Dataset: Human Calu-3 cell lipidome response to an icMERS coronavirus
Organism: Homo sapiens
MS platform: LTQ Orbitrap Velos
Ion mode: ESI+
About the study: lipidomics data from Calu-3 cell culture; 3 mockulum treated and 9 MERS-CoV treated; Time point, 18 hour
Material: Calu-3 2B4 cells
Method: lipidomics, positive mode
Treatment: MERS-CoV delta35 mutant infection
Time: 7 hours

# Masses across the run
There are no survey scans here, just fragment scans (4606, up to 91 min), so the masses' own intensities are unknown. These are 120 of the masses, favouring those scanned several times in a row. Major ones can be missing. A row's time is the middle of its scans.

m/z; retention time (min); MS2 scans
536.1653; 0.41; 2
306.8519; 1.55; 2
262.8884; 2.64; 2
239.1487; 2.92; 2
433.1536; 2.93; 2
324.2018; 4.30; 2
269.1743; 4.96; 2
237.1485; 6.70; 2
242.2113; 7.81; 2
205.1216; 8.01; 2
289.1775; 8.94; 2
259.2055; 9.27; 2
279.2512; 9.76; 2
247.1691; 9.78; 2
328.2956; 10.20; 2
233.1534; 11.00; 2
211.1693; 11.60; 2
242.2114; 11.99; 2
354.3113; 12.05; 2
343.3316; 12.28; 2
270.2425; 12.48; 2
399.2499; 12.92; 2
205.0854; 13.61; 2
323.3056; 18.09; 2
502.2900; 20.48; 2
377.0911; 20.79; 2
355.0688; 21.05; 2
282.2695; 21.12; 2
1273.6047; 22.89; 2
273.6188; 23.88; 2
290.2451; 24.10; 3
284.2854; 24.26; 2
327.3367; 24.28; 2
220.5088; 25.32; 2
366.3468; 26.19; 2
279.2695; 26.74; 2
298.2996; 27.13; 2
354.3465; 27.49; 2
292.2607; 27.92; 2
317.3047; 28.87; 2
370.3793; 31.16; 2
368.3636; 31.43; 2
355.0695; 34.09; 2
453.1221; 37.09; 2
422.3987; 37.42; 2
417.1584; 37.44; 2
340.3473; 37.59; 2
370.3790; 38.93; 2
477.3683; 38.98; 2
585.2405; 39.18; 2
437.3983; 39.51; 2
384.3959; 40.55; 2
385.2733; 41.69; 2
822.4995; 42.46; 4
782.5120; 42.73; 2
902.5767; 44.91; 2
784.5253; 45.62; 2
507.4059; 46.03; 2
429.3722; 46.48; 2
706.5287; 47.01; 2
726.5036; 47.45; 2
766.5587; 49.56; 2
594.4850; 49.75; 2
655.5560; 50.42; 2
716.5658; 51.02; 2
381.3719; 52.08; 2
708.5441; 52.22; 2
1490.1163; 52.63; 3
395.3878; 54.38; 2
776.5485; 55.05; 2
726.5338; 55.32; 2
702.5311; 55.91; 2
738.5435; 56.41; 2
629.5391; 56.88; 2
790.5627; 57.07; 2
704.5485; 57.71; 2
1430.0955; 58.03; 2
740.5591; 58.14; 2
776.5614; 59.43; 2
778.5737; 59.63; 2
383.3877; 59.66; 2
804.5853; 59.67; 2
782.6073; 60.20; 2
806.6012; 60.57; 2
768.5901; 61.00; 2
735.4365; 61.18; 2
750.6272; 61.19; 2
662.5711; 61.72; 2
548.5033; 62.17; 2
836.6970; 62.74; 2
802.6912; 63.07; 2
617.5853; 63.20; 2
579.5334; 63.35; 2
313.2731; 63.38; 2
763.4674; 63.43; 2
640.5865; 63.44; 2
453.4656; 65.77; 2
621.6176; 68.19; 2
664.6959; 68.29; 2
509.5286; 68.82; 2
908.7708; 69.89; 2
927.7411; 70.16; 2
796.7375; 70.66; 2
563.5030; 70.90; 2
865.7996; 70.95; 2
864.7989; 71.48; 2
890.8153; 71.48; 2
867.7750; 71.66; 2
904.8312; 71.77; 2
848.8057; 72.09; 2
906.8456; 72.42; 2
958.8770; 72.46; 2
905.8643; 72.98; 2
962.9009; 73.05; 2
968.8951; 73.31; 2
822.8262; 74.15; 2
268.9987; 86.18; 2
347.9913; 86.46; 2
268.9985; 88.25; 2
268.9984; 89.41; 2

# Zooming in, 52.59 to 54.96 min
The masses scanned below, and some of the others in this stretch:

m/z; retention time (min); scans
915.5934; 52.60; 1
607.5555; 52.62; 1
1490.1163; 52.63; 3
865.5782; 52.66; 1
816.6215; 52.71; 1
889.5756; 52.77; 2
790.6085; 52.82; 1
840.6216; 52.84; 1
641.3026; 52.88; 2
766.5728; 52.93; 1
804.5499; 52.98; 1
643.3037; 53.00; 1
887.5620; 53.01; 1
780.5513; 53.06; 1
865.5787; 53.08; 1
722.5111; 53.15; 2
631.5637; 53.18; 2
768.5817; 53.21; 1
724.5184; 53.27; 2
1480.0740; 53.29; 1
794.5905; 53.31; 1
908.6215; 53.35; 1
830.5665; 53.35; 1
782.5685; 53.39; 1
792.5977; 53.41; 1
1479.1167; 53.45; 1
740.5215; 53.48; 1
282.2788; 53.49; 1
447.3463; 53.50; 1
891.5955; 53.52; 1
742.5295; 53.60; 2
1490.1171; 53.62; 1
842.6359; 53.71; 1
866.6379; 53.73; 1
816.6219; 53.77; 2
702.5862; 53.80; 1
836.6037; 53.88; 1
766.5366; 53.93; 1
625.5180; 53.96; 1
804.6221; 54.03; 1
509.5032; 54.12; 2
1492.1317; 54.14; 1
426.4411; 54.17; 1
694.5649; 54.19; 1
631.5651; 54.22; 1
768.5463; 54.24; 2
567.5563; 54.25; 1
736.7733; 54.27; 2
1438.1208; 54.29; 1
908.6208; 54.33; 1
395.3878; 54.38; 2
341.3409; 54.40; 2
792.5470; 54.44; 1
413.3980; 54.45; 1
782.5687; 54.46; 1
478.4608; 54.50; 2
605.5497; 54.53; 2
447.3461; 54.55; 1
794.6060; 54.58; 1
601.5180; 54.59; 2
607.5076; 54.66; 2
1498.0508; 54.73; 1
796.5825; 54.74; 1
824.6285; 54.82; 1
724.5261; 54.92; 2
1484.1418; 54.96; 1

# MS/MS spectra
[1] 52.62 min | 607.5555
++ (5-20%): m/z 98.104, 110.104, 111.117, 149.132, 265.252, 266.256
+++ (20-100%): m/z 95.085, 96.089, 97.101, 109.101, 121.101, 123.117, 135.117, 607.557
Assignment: Tentative composition C39H73O4+.

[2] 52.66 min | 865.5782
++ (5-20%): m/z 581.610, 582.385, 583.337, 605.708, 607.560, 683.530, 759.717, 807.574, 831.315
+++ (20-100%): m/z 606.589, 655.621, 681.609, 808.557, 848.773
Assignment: Tentative composition C45H86O13P+. Another ion of the same compound would help confirm this.

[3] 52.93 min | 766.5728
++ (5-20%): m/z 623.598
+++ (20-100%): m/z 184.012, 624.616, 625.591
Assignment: Tentative composition C44H81NO7P+. A better scan would help confirm this.

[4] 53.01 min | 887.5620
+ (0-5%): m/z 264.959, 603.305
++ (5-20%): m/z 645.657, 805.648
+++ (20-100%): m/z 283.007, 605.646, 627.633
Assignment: Probably PI 36:1, C45H85O13P, as [M+Na]+. A better scan would help confirm this. (p = 0.75).
Peaks:
- 283.007 = C11H7O9+

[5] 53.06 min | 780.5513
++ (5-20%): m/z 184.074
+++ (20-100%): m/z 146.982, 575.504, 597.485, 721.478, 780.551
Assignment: Ion C42H80NNaO8P+, likely [M+Na]+ of C42H80NO8P; structure open. (p = 0.83). Class: Glycerophospholipids.
Peaks:
- 146.982 = C2H5NaO4P+
- 575.504 = C37H67O4+
- 721.478 = C39H71NaO8P+
- 780.551 = precursor

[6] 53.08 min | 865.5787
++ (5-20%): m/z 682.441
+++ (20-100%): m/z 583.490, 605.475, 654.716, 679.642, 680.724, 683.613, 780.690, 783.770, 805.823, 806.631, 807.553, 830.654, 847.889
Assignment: Elutes with scan 4, and the two masses fit one molecule, C45H85O13P, as [M+Na]+ there and [M+H]+ here. So this ion is probably C45H86O13P+.

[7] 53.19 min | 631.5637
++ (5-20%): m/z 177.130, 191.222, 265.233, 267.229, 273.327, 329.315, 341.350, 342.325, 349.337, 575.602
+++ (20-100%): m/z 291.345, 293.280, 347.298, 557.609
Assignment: Tentative composition C41H75O4+. A better scan would help confirm this.

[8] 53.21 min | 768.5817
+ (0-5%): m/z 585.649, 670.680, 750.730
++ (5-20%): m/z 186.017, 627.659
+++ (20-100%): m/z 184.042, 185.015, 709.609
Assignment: Tentative composition C44H81NO7P+. The selected precursor is its M+2 isotope peak.

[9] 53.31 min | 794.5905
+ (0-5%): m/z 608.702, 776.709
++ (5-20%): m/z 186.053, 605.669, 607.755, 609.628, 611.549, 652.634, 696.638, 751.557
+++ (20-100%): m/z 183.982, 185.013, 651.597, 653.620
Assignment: Tentative composition C42H85NO10P+. A better scan would help confirm this.

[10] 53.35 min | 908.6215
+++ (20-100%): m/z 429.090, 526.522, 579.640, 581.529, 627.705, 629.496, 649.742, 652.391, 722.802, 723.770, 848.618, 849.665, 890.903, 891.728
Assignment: Tentative composition C47H91NO13P+. A better scan would help confirm this.

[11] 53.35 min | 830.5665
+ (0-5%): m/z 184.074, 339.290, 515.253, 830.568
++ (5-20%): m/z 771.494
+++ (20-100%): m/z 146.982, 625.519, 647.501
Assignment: Ion C46H82NNaO8P+, likely [M+Na]+ of C46H82NO8P; structure open. (p = 0.78). Class: Glycerophospholipids.
Peaks:
- 146.982 = C2H5NaO4P+
- 771.494 = C43H73NaO8P+
- 830.568 = precursor

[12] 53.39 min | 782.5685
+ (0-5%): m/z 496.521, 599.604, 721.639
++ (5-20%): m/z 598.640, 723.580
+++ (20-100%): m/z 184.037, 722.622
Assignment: Probably PC 36:4, C44H80NO8P, as [M+H]+. A better scan would help confirm this. (p = 0.80).
Peaks:
- 184.037 = C4H11NO5P+

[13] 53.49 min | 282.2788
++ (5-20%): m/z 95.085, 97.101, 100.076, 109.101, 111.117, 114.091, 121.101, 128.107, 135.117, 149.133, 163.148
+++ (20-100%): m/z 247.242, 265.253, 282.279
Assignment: Tentatively the lipid FA 18:1 amide (C18H35NO, [M+H]+). (p = 0.61).
Peaks:
- 95.085 = C7H11+
- 97.101 = C7H13+
- 100.076 = C5H10NO+
- 109.101 = C8H13+
- 111.117 = C8H15+
- 114.091 = C6H12NO+
- 121.101 = C9H13+
- 128.107 = C7H14NO+
- 135.117 = C10H15+
- 149.133 = C11H17+
- 247.242 = C18H31+
- 265.253 = C18H33O+
- 282.279 = precursor

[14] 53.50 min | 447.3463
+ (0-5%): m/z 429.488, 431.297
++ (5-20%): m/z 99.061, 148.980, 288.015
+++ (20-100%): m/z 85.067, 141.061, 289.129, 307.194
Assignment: Tentative composition C28H47O4+. A better scan would help confirm this. Much of the strong signal is not assigned to this ion.

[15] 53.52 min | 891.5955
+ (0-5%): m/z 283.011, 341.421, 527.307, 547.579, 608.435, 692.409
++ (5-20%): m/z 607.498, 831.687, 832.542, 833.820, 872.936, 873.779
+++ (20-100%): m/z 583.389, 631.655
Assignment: Tentative composition C47H88O13P+. Another ion of the same compound would help confirm this. Much of the strong signal is not assigned to this ion.

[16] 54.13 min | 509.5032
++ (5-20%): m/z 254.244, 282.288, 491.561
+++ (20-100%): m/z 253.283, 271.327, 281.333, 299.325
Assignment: Composition C32H65N2O2+; not identified further. A better scan would help confirm this. Much of the strong signal is not assigned to this ion.

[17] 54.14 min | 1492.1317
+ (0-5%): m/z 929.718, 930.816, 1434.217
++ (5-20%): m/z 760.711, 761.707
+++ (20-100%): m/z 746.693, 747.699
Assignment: Tentative composition C82H161N2O16P2+. Another ion of the same compound would help confirm this. Much of the strong signal is not assigned to this ion.

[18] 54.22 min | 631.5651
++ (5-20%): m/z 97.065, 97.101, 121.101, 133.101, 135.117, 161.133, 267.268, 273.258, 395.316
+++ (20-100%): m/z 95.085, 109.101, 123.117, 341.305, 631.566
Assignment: Ion C41H75O4+, likely [M+H-H2O]+ of C41H76O5; structure open. (p = 0.91). Class: Glycerolipids.
Peaks:
- 95.085 = C7H11+
- 97.065 = C6H9O+
- 97.101 = C7H13+
- 109.101 = C8H13+
- 121.101 = C9H13+
- 123.117 = C9H15+
- 133.101 = C10H13+
- 135.117 = C10H15+
- 161.133 = C12H17+
- 267.268 = C18H35O+
- 273.258 = C20H33+
- 341.305 = C21H41O3+
- 395.316 = C24H43O4+
- 631.566 = precursor

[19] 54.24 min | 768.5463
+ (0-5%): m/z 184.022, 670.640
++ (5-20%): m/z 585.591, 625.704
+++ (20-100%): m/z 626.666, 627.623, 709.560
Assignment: Tentative composition C43H77NO8P+. The selected precursor is its M+2 isotope peak.

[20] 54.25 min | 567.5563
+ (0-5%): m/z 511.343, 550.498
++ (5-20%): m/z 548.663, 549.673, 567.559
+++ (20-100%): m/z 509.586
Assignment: Likely inorganic or metal-containing ion. (p = 0.65)

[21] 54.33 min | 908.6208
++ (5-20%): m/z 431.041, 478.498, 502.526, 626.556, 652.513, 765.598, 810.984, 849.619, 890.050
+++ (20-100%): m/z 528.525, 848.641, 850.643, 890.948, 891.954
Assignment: Tentative composition C47H91NO13P+. (p = 0.55).
Peaks:
- 478.498 = C32H64NO+
- 652.513 = C38H70NO7+
- 765.598 = C42H86O9P+
- 849.619 = C46H90O11P+

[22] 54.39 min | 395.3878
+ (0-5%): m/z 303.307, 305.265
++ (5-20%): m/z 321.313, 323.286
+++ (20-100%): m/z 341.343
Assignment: Tentative composition C26H51O2+. A better scan would help confirm this. (p = 0.87).
Peaks:
- 341.343 = C22H45O2+

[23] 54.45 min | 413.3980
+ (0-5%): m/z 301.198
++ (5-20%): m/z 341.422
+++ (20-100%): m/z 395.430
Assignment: Tentative composition C26H53O3+. A better scan would help confirm this. Much of the strong signal is not assigned to this ion.

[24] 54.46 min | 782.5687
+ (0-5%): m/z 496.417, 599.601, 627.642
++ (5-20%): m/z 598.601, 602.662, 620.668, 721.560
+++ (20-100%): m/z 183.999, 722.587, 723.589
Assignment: Tentative composition C44H81NO8P+. A better scan would help confirm this.

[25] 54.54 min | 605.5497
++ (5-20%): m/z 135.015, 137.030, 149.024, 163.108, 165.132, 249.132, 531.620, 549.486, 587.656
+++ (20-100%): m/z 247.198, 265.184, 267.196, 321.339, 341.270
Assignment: Composition C39H73O4+; not identified further. A better scan would help confirm this.

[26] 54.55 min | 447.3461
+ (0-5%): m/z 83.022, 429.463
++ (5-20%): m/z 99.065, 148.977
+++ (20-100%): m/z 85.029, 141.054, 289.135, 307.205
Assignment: Tentative composition C28H47O4+. A better scan would help confirm this. Much of the strong signal is not assigned to this ion.

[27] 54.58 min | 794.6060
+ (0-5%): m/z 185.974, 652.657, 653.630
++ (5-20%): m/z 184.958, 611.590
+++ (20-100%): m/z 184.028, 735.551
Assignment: Composition C46H85NO7P+; not identified further. (p = 0.96). Class: Glycerophospholipids. A better scan would help confirm this.
Peaks:
- 184.028 = C8H9O3P+•

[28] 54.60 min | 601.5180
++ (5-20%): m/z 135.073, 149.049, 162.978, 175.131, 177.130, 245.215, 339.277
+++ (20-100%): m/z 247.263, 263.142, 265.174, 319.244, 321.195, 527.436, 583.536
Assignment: Tentative composition C39H69O4+. A better scan would help confirm this.

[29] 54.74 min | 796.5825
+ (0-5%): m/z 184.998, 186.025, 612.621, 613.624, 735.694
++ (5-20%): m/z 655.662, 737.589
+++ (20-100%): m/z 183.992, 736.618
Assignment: Tentative composition C45H83NO8P+. A better scan would help confirm this. (p = 0.71).
Peaks:
- 183.992 = C7H5O4P+•

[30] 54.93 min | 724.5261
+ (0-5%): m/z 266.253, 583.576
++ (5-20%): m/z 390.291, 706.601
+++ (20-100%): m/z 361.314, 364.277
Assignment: Tentative composition C41H75NO7P+. (p = 0.72) Class: Glycerophospholipids. A better scan would help confirm this.

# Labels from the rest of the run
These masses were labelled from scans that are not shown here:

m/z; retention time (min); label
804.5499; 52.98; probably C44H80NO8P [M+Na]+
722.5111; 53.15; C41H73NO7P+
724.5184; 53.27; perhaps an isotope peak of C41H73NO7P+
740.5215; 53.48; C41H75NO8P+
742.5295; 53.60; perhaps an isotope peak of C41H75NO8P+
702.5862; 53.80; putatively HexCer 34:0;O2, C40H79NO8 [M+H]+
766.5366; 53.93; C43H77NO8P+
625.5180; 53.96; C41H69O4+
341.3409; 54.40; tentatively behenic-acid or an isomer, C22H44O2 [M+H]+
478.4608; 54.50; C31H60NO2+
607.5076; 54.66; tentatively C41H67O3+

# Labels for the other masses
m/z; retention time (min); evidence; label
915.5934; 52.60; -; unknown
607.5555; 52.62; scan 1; perhaps an isotope peak of C39H73O4+
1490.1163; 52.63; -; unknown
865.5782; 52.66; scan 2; tentatively C45H86O13P+
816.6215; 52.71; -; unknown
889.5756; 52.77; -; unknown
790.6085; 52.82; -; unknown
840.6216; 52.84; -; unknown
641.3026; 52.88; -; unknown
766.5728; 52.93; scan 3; tentatively C44H81NO7P+
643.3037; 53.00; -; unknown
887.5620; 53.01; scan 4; likely PI 36:1, C45H85O13P [M+Na]+
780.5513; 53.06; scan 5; probably C42H80NO8P [M+Na]+
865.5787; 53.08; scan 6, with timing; probably [M+H]+ of the molecule that gives 887.5620 (likely PI 36:1)
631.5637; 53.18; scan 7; tentatively C41H75O4+
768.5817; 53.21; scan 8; perhaps an isotope peak of C44H81NO7P+
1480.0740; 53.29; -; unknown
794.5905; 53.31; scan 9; tentatively C42H85NO10P+
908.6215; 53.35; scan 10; tentatively C47H91NO13P+
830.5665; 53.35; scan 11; probably C46H82NO8P [M+Na]+
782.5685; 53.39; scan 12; likely PC 36:4, C44H80NO8P [M+H]+
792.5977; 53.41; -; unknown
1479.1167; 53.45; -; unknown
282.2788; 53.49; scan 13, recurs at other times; tentatively FA 18:1 amide, C18H35NO [M+H]+, usually a lab contaminant (perhaps background, or a peak's tail)
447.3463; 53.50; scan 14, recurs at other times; tentatively C28H47O4+ (the spectrum may be mixed) (perhaps background, or a peak's tail)
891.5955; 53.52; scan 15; tentatively C47H88O13P+ (the spectrum may be mixed)
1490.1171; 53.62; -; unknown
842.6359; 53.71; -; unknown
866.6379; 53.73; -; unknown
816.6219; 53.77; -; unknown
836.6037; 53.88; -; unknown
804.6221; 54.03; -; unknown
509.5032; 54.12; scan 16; probably C32H65N2O2+ (the spectrum may be mixed)
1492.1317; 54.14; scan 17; tentatively C82H161N2O16P2+ (the spectrum may be mixed)
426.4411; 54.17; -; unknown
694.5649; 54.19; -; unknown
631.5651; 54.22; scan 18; probably C41H76O5 [M+H-H2O]+
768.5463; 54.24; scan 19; perhaps an isotope peak of C43H77NO8P+
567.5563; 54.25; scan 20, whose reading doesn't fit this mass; unknown
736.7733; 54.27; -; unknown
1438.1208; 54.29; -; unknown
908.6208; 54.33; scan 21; tentatively C47H91NO13P+
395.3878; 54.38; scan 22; tentatively C26H51O2+
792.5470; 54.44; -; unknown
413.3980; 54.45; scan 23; tentatively C26H53O3+ (the spectrum may be mixed)
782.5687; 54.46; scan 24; tentatively C44H81NO8P+
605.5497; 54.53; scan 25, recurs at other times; probably C39H73O4+ (perhaps background, or a peak's tail)
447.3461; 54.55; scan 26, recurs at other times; tentatively C28H47O4+ (the spectrum may be mixed) (perhaps background, or a peak's tail)
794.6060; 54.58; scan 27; probably C46H85NO7P+
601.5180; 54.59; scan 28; tentatively C39H69O4+
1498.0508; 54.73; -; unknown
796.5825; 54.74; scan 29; tentatively C45H83NO8P+
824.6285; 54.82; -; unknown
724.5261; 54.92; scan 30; tentatively C41H75NO7P+
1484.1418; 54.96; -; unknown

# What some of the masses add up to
- At 53.01 min, 2 masses probably come from one molecule, likely PI 36:1 (C45H85O13P): 887.5620 [M+Na]+ and 865.5787 [M+H]+.